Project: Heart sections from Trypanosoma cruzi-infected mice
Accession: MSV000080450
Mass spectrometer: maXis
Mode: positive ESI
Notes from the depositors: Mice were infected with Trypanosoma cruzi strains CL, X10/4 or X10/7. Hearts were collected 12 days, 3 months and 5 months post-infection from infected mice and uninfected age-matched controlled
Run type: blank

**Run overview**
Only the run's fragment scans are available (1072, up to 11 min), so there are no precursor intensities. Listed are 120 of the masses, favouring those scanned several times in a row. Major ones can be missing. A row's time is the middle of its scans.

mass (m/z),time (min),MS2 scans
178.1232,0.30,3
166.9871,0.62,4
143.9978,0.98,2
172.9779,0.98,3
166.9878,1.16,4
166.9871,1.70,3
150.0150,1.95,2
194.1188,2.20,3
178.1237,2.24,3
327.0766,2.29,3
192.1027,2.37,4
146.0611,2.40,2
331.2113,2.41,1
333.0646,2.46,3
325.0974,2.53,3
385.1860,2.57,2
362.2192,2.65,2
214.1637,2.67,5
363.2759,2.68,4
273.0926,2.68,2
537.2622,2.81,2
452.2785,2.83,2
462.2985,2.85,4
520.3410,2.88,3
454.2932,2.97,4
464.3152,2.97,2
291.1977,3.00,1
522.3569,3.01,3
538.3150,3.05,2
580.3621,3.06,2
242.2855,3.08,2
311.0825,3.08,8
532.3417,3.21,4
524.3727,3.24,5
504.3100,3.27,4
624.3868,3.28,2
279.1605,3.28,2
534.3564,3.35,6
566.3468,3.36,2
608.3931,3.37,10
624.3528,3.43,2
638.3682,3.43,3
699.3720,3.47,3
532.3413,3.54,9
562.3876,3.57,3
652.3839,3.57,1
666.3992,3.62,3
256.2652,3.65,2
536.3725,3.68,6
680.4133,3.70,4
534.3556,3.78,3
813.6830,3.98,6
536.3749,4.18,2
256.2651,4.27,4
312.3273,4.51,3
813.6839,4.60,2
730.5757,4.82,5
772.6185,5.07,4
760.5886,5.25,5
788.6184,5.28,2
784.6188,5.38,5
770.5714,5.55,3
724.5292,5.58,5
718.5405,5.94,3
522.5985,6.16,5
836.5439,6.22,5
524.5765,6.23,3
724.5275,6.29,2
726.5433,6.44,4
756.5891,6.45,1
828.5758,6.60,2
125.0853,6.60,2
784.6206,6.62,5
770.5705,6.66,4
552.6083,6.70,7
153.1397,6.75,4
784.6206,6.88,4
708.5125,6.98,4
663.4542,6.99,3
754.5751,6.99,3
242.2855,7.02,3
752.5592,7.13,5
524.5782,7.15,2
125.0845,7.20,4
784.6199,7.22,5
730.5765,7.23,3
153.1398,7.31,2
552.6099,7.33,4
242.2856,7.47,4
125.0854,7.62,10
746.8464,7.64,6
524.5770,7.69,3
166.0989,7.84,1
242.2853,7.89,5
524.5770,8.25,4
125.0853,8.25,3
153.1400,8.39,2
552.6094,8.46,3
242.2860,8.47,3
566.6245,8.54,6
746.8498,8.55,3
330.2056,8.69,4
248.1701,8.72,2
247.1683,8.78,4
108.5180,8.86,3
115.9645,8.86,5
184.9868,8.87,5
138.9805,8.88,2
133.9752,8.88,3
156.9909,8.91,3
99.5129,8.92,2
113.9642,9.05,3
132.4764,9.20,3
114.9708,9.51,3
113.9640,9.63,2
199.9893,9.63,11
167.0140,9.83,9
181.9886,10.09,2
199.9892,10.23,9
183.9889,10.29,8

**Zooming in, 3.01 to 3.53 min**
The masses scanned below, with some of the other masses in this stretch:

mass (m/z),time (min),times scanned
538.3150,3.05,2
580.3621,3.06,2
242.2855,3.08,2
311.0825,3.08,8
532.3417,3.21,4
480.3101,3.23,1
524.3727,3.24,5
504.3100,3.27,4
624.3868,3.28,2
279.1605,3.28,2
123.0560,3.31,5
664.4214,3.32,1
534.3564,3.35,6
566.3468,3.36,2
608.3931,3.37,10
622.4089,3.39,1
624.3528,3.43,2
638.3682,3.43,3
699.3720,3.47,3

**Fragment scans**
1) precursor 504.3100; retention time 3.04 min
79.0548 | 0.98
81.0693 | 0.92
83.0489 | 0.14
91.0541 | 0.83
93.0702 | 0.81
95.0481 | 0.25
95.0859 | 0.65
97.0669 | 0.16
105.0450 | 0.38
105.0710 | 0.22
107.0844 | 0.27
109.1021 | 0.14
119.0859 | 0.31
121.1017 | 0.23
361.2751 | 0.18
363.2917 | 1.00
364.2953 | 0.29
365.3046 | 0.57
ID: lysophosphatidylethanolamine; LPE 20:3; C25H46NO7P; [M+H]+. Double-bond position and branching are not determined.
Peak assignments:
  79.0548 = C6H7+
  81.0693 = C6H9+
  83.0489 = C5H7O+
  91.0541 = C7H7+
  93.0702 = C7H9+
  95.0481 = C6H7O+
  95.0859 = C7H11+
  105.0710 = C8H9+
  107.0844 = C8H11+
  109.1021 = C8H13+
  119.0859 = C9H11+
  121.1017 = C9H13+
  361.2751 = C23H37O3+
  363.2917 = C23H39O3+ loss of C2H8NO4P
  365.3046 = C23H41O3+ loss of C2H6NO4P

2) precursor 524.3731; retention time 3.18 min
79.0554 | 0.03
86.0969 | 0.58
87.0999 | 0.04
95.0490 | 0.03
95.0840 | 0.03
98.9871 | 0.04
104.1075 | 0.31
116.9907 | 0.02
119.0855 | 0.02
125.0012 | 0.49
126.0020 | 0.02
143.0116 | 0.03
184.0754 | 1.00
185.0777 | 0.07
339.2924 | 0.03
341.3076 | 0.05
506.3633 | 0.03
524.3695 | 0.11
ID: Lipid: LPC 18:0 (C26H54NO7P, [M+H]+).
Peak assignments:
  86.0969 = C5H12N+
  104.1075 = C5H14NO+
  125.0012 = C2H6O4P+
  341.3076 = C21H41O3+ loss of C5H14NO4P
  524.3695 = precursor

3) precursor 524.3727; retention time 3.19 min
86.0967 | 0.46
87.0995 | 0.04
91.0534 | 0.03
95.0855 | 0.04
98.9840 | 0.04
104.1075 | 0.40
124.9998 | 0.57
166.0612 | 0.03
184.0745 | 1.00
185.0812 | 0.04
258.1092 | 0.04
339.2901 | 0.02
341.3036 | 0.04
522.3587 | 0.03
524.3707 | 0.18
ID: lysophosphatidylcholine; LPC 18:0; C26H54NO7P; [M+H]+.
Peak assignments:
  86.0967 = C5H12N+
  95.0855 = C7H11+
  98.9840 = H4O4P+
  104.1075 = C5H14NO+
  124.9998 = C2H6O4P+
  184.0745 = C5H15NO4P+
  258.1092 = C8H21NO6P+
  524.3707 = precursor

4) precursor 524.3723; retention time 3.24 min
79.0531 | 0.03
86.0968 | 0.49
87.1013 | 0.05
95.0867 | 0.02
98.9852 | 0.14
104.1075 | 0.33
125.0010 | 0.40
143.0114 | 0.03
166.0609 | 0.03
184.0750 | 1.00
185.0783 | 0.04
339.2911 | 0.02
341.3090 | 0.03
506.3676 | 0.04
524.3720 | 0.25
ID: Lipid: LPC 18:0 (C26H54NO7P, [M+H]+). The spectrum gives chain length, not branching or attachment site.
Peak assignments:
  86.0968 = C5H12N+
  98.9852 = H4O4P+
  104.1075 = C5H14NO+
  125.0010 = C2H6O4P+
  524.3720 = precursor

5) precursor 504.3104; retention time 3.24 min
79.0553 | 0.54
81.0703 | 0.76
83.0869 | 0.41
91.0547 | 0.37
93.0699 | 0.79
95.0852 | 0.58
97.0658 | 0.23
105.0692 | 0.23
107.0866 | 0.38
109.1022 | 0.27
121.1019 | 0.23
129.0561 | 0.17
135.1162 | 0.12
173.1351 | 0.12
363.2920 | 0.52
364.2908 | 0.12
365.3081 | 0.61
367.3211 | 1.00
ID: [M+H]+ of LPE 20:3, C25H46NO7P (rule-based lipid annotation).
Peak assignments:
  79.0553 = C6H7+
  81.0703 = C6H9+
  83.0869 = C6H11+
  91.0547 = C7H7+
  93.0699 = C7H9+
  95.0852 = C7H11+
  97.0658 = C6H9O+
  105.0692 = C8H9+
  107.0866 = C8H11+
  109.1022 = C8H13+
  121.1019 = C9H13+
  129.0561 = C6H9O3+
  135.1162 = C10H15+
  363.2920 = C23H39O3+ loss of C2H8NO4P
  365.3081 = C23H41O3+ loss of C2H6NO4P
  367.3211 = C23H43O3+ loss of C2H4NO4P

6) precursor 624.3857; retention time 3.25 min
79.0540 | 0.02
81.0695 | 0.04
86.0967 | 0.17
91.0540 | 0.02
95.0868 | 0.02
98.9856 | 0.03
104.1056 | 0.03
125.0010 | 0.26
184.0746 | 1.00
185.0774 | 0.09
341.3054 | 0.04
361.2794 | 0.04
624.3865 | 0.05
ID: A weak lead: PC 22:1;O2, C30H58NO10P, [M+H]+.
Peak assignments:
  86.0967 = C5H12N+
  125.0010 = C2H6O4P+
  341.3054 = C21H41O3+
  624.3865 = precursor

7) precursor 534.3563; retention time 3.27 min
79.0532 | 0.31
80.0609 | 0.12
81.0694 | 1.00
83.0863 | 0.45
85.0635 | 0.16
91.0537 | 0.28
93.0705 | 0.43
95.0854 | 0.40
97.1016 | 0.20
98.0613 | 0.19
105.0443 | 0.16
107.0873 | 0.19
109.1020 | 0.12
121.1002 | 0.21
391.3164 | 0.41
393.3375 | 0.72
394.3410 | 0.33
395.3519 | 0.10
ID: Lipid: LPE 22:2 (C27H52NO7P, [M+H]+).
Peak assignments:
  79.0532 = C6H7+
  81.0694 = C6H9+
  83.0863 = C6H11+
  85.0635 = C5H9O+
  91.0537 = C7H7+
  93.0705 = C7H9+
  95.0854 = C7H11+
  97.1016 = C7H13+
  98.0613 = C5H8NO+
  107.0873 = C8H11+
  109.1020 = C8H13+
  121.1002 = C9H13+
  393.3375 = C25H45O3+ loss of C2H8NO4P
  395.3519 = C25H47O3+ loss of C2H6NO4P

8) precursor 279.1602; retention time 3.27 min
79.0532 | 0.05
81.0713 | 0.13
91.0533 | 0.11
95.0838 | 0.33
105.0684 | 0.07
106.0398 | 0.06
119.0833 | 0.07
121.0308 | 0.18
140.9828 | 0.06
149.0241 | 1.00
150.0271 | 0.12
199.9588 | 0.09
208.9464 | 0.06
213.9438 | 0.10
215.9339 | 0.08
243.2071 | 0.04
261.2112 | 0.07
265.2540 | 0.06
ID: Ion C16H23O4+, likely [M+H]+ of C16H22O4; structure open. Class: Benzene and substituted derivatives.
Possible structures for C16H22O4 [M+H]+ (probability):
  Dibutyl phthalate, CCCCOC(=O)c1ccccc1C(=O)OCCCC: 22%
  something else: 78%
Peak assignments:
  79.0532 = C6H7+
  81.0713 = C6H9+ loss of C10H14O4
  91.0533 = C7H7+ loss of C9H16O4
  149.0241 = C8H5O3+ loss of C8H18O

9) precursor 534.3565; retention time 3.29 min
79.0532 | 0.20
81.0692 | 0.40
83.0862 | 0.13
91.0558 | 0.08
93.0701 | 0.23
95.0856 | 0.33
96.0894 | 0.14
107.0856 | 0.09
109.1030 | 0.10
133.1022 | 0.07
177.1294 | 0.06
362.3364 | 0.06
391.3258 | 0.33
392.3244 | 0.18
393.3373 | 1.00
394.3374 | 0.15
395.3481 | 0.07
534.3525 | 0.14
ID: [M+H]+ of LPE 22:2, C27H52NO7P (rule-based lipid annotation).
Peak assignments:
  79.0532 = C6H7+
  81.0692 = C6H9+
  83.0862 = C6H11+
  91.0558 = C7H7+
  93.0701 = C7H9+
  95.0856 = C7H11+
  107.0856 = C8H11+
  109.1030 = C8H13+
  133.1022 = C10H13+
  177.1294 = C12H17O+
  391.3258 = C25H43O3+
  393.3373 = C25H45O3+ loss of C2H8NO4P
  534.3525 = precursor

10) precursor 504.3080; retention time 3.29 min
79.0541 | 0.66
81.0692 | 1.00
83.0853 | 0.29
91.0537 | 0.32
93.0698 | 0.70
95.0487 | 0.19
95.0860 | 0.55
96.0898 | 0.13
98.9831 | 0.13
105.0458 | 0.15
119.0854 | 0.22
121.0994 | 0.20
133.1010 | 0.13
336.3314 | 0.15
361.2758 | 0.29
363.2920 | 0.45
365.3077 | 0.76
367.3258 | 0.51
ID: Fragments are those of a lysophosphatidylethanolamine. Mass fits LPE 20:3, C25H46NO7P, as [M+H]+. Double-bond position and branching are not determined.
Peak assignments:
  79.0541 = C6H7+
  81.0692 = C6H9+
  83.0853 = C6H11+
  91.0537 = C7H7+
  93.0698 = C7H9+
  95.0487 = C6H7O+
  95.0860 = C7H11+
  98.9831 = H4O4P+
  119.0854 = C9H11+
  133.1010 = C10H13+
  361.2758 = C23H37O3+
  363.2920 = C23H39O3+ loss of C2H8NO4P
  365.3077 = C23H41O3+ loss of C2H6NO4P
  367.3258 = C23H43O3+ loss of C2H4NO4P

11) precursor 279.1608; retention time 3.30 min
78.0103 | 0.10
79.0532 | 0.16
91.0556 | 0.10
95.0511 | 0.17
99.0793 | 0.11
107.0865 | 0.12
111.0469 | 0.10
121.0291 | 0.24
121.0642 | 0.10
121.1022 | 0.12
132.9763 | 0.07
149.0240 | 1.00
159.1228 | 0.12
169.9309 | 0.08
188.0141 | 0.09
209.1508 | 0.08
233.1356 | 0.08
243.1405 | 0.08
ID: Ion C16H23O4+, likely [M+H]+ of C16H22O4; structure open. Class: Benzene and substituted derivatives.
Peak assignments:
  79.0532 = C6H7+
  91.0556 = C7H7+ loss of C9H16O4
  95.0511 = C6H7O+ loss of C10H16O3
  99.0793 = C6H11O+ loss of C10H12O3
  107.0865 = C8H11+ loss of C8H12O4
  121.0291 = C7H5O2+ loss of C9H18O2
  121.0642 = C8H9O+ loss of C8H14O3
  121.1022 = C9H13+ loss of C7H10O4
  149.0240 = C8H5O3+ loss of C8H18O
  243.1405 = C16H19O2+ loss of 2 H2O

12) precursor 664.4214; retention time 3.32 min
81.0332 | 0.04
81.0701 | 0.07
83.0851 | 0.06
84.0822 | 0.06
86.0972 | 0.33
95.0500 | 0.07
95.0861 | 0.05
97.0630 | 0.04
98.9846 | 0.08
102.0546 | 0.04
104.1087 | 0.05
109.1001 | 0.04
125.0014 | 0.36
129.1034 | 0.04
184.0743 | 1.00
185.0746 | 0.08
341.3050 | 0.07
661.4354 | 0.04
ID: Best ion formula, uncertain: C33H63NO10P+.
Peak assignments:
  81.0701 = C6H9+
  83.0851 = C6H11+
  84.0822 = C5H10N+
  86.0972 = C5H12N+
  95.0500 = C6H7O+
  95.0861 = C7H11+
  98.9846 = H4O4P+
  102.0546 = C4H8NO2+
  104.1087 = C5H14NO+
  109.1001 = C8H13+
  125.0014 = C2H6O4P+
  184.0743 = C5H15NO4P+
  341.3050 = C21H41O3+

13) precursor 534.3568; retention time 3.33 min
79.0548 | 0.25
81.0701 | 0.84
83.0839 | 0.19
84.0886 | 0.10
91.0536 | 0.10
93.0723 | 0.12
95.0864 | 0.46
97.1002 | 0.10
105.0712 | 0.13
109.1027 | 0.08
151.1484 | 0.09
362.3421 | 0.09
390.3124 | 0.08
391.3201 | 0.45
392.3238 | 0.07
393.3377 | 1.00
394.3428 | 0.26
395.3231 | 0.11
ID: LPE 22:2, C27H52NO7P, [M+H]+; lysophosphatidylethanolamine by its class-specific fragments.
Peak assignments:
  79.0548 = C6H7+
  81.0701 = C6H9+
  91.0536 = C7H7+
  95.0864 = C7H11+
  97.1002 = C7H13+
  105.0712 = C8H9+
  109.1027 = C8H13+
  151.1484 = C11H19+
  362.3421 = C24H44NO+ loss of C3H9O6P
  390.3124 = C21H45NO3P+ loss of C6H8O4
  391.3201 = C25H43O3+
  393.3377 = C25H45O3+ loss of C2H8NO4P

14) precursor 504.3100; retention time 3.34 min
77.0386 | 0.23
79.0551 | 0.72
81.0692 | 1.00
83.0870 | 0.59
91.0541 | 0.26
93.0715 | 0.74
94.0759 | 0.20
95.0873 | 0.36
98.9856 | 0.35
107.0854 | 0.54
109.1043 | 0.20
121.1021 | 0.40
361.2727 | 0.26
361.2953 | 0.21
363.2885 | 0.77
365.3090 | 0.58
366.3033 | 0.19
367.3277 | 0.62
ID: Fragments are those of a lysophosphatidylethanolamine. Mass fits LPE 20:3, C25H46NO7P, as [M+H]+. Double-bond position and branching are not determined.
Peak assignments:
  77.0386 = C6H5+
  79.0551 = C6H7+
  81.0692 = C6H9+
  83.0870 = C6H11+
  91.0541 = C7H7+
  93.0715 = C7H9+
  95.0873 = C7H11+
  98.9856 = H4O4P+
  107.0854 = C8H11+
  121.1021 = C9H13+
  361.2727 = C23H37O3+
  363.2885 = C23H39O3+ loss of C2H8NO4P
  365.3090 = C23H41O3+ loss of C2H6NO4P
  366.3033 = C22H40NO3+ loss of C3H7O4P

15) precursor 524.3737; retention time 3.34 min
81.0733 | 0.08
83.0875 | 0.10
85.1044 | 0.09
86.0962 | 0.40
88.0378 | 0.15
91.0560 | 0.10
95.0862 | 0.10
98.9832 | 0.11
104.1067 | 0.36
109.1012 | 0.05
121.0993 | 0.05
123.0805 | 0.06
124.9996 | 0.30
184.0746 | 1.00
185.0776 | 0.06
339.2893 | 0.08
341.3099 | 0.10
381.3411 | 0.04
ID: The ion is C26H55NO7P+. Class: Glycerophospholipids.
Peak assignments:
  83.0875 = C6H11+
  86.0962 = C5H12N+
  91.0560 = C7H7+
  95.0862 = C7H11+
  98.9832 = H4O4P+
  104.1067 = C5H14NO+
  109.1012 = C8H13+
  123.0805 = C8H11O+
  124.9996 = C2H6O4P+
  339.2893 = C21H39O3+
  381.3411 = C24H45O3+

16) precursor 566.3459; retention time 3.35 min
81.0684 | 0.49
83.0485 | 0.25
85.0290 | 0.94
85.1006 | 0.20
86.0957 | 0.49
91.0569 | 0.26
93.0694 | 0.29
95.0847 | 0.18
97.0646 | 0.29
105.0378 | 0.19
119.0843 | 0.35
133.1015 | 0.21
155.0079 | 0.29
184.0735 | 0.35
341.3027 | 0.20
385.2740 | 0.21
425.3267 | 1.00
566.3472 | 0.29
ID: Best ion formula, uncertain: C27H53NO9P+. This scan alone may not settle the call.
Peak assignments:
  83.0485 = C5H7O+
  85.0290 = C4H5O2+
  85.1006 = C6H13+
  86.0957 = C5H12N+
  93.0694 = C7H9+
  95.0847 = C7H11+
  97.0646 = C6H9O+
  133.1015 = C10H13+
  184.0735 = C5H15NO4P+
  425.3267 = C25H45O5+ loss of C2H8NO4P
  566.3472 = precursor

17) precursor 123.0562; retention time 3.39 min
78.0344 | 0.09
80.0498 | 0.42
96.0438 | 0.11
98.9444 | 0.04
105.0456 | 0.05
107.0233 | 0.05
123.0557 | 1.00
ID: [M+H]+ of C6H6N2O, probably Nicotinamide, NC(=O)c1cccnc1. This scan alone may not settle the call.
Possible structures for C6H6N2O [M+H]+ (probability):
  Nicotinamide, NC(=O)c1cccnc1: 77%
  something else: 23%
Peak assignments:
  78.0344 = C5H4N+ loss of CH3NO
  80.0498 = C5H6N+ loss of HNCO
  96.0438 = C5H6NO+ loss of HCN
  105.0456 = C6H5N2+ loss of H2O
  107.0233 = C5H3N2O+ loss of CH4
  123.0557 = precursor

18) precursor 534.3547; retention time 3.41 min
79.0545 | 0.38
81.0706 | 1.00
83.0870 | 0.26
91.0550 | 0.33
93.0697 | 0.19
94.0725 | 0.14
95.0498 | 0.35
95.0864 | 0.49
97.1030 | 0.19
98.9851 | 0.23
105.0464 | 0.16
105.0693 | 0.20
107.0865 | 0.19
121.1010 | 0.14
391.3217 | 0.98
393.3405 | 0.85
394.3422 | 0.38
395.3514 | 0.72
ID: The ion is C27H53NO7P+. Class: Glycerophospholipids. This scan alone may not settle the call.
Peak assignments:
  79.0545 = C6H7+
  81.0706 = C6H9+
  83.0870 = C6H11+
  91.0550 = C7H7+
  93.0697 = C7H9+
  95.0498 = C6H7O+
  95.0864 = C7H11+
  97.1030 = C7H13+
  98.9851 = H4O4P+
  105.0693 = C8H9+
  107.0865 = C8H11+
  121.1010 = C9H13+
  391.3217 = C25H43O3+
  393.3405 = C25H45O3+ loss of C2H8NO4P
  395.3514 = C25H47O3+ loss of C2H6NO4P

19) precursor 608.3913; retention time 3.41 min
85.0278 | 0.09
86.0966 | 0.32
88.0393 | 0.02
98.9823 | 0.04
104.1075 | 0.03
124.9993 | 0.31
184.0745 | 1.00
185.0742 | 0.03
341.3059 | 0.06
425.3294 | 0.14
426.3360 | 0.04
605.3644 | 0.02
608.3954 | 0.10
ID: A weak lead: PC 22:1;O, C30H58NO9P, [M+H]+.
Peak assignments:
  85.0278 = C4H5O2+
  86.0966 = C5H12N+
  124.9993 = C2H6O4P+
  184.0745 = C5H15NO4P+
  341.3059 = C21H41O3+
  425.3294 = C25H45O5+ loss of C5H14NO4P
  608.3954 = precursor

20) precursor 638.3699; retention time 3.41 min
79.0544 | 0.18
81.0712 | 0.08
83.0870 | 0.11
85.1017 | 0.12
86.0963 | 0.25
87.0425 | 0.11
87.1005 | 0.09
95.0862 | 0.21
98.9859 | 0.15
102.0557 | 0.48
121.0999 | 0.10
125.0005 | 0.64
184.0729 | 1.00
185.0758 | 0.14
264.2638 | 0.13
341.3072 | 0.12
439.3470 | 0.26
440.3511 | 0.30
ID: A weak lead: PS 24:1;O, C30H56NO11P, [M+H]+.
Peak assignments:
  79.0544 = C6H7+
  81.0712 = C6H9+
  83.0870 = C6H11+
  85.1017 = C6H13+
  86.0963 = C5H12N+
  95.0862 = C7H11+
  98.9859 = H4O4P+
  102.0557 = C4H8NO2+
  125.0005 = C2H6O4P+
  184.0729 = C5H15NO4P+
  341.3072 = C21H41O3+

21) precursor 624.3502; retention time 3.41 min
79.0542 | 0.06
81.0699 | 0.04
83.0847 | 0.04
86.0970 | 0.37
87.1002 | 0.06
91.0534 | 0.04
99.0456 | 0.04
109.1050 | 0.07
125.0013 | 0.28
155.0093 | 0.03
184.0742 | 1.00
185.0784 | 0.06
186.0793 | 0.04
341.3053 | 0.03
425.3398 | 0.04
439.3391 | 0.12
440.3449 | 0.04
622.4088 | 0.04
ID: A weak lead: PS 23:1;O, C29H54NO11P, [M+H]+.
Peak assignments:
  79.0542 = C6H7+
  81.0699 = C6H9+
  86.0970 = C5H12N+
  91.0534 = C7H7+
  99.0456 = C5H7O2+
  125.0013 = C2H6O4P+
  184.0742 = C5H15NO4P+

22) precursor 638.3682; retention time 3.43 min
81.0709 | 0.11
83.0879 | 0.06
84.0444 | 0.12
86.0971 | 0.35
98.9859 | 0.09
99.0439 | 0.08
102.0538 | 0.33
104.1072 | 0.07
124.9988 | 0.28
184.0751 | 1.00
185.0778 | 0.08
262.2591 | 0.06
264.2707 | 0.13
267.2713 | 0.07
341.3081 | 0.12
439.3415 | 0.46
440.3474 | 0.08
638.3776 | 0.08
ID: A weak lead: PS 24:1;O, C30H56NO11P, [M+H]+.
Peak assignments:
  81.0709 = C6H9+
  84.0444 = C4H6NO+
  86.0971 = C5H12N+
  98.9859 = H4O4P+
  99.0439 = C5H7O2+
  102.0538 = C4H8NO2+
  104.1072 = C5H14NO+
  124.9988 = C2H6O4P+
  264.2707 = C18H34N+
  267.2713 = C18H35O+
  341.3081 = C21H41O3+
  439.3415 = C26H47O5+ loss of C4H10NO6P

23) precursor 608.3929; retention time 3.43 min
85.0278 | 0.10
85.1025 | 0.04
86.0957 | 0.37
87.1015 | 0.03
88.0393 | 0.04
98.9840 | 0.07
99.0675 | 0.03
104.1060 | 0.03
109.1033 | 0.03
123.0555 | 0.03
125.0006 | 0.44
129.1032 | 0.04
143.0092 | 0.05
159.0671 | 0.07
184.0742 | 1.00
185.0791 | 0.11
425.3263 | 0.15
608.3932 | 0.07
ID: A weak lead: PC 22:1;O, C30H58NO9P, [M+H]+.
Peak assignments:
  85.0278 = C4H5O2+
  85.1025 = C6H13+
  86.0957 = C5H12N+
  98.9840 = H4O4P+
  125.0006 = C2H6O4P+
  159.0671 = C7H11O4+
  184.0742 = C5H15NO4P+
  425.3263 = C25H45O5+ loss of C5H14NO4P
  608.3932 = precursor

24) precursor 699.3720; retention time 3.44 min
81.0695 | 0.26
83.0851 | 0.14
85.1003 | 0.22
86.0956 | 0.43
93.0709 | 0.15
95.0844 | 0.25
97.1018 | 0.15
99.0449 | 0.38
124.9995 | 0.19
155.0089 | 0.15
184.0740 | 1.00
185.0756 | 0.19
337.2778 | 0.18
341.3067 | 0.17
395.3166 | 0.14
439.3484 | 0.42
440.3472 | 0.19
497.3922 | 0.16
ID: Low-mass fragments fit 97.1018 C7H13+, 93.0709 C7H9+, 86.0956 C5H12N+, 85.1003 C6H13+, 83.0851 C6H11+. Candidate ion formulas, none certain: C41H49F2N4O4+, score 0.45; C38H50F3N4O5+, score 0.38.

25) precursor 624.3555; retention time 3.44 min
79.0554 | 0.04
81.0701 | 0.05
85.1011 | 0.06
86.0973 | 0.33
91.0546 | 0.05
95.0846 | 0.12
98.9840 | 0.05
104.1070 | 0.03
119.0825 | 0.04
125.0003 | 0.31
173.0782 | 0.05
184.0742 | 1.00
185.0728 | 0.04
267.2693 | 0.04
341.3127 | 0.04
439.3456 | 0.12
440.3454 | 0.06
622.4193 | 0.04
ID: A weak lead: PS 23:1;O, C29H54NO11P, [M+H]+.
Peak assignments:
  81.0701 = C6H9+
  85.1011 = C6H13+
  86.0973 = C5H12N+
  91.0546 = C7H7+
  95.0846 = C7H11+
  98.9840 = H4O4P+
  125.0003 = C2H6O4P+
  184.0742 = C5H15NO4P+
  267.2693 = C18H35O+
  439.3456 = C26H47O5+ loss of C3H8NO6P

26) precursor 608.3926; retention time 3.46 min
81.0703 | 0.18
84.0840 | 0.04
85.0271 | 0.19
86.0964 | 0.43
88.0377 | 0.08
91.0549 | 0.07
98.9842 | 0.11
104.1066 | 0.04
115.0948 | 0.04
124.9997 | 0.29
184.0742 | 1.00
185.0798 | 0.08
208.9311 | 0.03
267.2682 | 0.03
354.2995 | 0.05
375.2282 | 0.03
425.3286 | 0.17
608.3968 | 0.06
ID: Ion C30H59NO9P+, likely [M+H]+ of C30H58NO9P; structure open. Class: Glycerophospholipids.
Peak assignments:
  81.0703 = C6H9+
  85.0271 = C4H5O2+
  86.0964 = C5H12N+
  91.0549 = C7H7+
  98.9842 = H4O4P+
  124.9997 = C2H6O4P+
  184.0742 = C5H15NO4P+
  354.2995 = C21H40NO3+
  425.3286 = C25H45O5+ loss of C5H14NO4P
  608.3968 = precursor

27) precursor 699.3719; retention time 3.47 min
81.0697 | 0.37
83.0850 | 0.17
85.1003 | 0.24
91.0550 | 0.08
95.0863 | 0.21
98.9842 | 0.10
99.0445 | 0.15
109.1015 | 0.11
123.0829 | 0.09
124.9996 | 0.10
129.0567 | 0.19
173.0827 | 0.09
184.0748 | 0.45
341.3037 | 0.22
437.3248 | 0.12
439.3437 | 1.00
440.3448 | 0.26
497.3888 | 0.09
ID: Low-mass fragments fit 95.0863 C7H11+, 91.0550 C7H7+, 85.1003 C6H13+, 83.0850 C6H11+. Candidate ion formulas, none certain: C32H60O14P+, score 0.20.

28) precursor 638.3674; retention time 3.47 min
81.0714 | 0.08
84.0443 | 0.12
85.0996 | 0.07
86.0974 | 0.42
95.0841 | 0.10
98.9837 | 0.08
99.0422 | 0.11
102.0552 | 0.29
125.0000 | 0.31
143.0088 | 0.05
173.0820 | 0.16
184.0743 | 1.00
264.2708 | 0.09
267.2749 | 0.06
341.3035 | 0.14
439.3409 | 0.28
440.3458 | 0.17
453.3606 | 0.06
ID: A weak lead: PS 24:1;O, C30H56NO11P, [M+H]+.
Peak assignments:
  81.0714 = C6H9+
  84.0443 = C4H6NO+
  86.0974 = C5H12N+
  98.9837 = H4O4P+
  102.0552 = C4H8NO2+
  125.0000 = C2H6O4P+
  173.0820 = C8H13O4+
  184.0743 = C5H15NO4P+
  264.2708 = C18H34N+
  341.3035 = C21H41O3+
  439.3409 = C26H47O5+ loss of C4H10NO6P
  453.3606 = C27H49O5+ loss of C3H8NO6P

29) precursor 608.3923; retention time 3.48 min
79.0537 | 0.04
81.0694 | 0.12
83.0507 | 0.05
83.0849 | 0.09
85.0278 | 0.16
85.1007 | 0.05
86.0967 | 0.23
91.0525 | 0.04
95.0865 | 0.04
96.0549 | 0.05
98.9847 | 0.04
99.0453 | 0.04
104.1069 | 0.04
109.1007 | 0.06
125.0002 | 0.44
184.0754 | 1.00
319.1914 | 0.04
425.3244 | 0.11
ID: A weak lead: PC 22:1;O, C30H58NO9P, [M+H]+.
Peak assignments:
  81.0694 = C6H9+
  83.0507 = C5H7O+
  83.0849 = C6H11+
  85.0278 = C4H5O2+
  85.1007 = C6H13+
  86.0967 = C5H12N+
  95.0865 = C7H11+
  99.0453 = C5H7O2+
  104.1069 = C5H14NO+
  109.1007 = C8H13+
  125.0002 = C2H6O4P+
  425.3244 = C25H45O5+ loss of C5H14NO4P

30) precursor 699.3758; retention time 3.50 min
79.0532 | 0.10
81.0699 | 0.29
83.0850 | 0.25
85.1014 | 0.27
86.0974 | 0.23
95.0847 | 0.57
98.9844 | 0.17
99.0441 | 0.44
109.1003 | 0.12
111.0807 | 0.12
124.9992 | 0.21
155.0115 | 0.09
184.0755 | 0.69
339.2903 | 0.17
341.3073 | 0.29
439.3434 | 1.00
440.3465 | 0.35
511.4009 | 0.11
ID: Low-mass fragments fit 86.0974 C5H12N+, 85.1014 C6H13+, 83.0850 C6H11+.

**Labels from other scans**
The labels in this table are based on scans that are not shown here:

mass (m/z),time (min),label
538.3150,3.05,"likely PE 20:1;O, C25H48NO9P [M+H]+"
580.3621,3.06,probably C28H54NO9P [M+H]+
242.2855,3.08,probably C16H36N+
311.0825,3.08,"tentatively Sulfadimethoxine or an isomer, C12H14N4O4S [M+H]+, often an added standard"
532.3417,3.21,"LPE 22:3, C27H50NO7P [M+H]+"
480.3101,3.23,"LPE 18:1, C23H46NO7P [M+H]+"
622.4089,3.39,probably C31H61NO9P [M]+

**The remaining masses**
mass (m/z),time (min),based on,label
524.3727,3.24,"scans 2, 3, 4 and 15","LPC 18:0, C26H54NO7P [M+H]+"
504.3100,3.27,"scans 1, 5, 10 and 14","LPE 20:3, C25H46NO7P [M+H]+"
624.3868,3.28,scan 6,"tentatively PC 22:1;O2, C30H58NO10P [M+H]+"
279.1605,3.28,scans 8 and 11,probably C16H22O4 [M+H]+
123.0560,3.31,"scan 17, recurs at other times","likely Nicotinamide, C6H6N2O [M+H]+ (perhaps background, or a peak's tail)"
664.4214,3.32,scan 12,tentatively C33H63NO10P+
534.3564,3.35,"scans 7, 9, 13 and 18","LPE 22:2, C27H52NO7P [M+H]+"
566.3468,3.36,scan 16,tentatively C27H53NO9P+
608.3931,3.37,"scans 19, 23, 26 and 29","tentatively PC 22:1;O, C30H58NO9P [M+H]+"
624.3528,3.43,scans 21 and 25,"tentatively PS 23:1;O, C29H54NO11P [M+H]+"
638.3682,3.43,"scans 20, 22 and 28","tentatively PS 24:1;O, C30H56NO11P [M+H]+"
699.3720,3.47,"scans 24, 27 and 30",unknown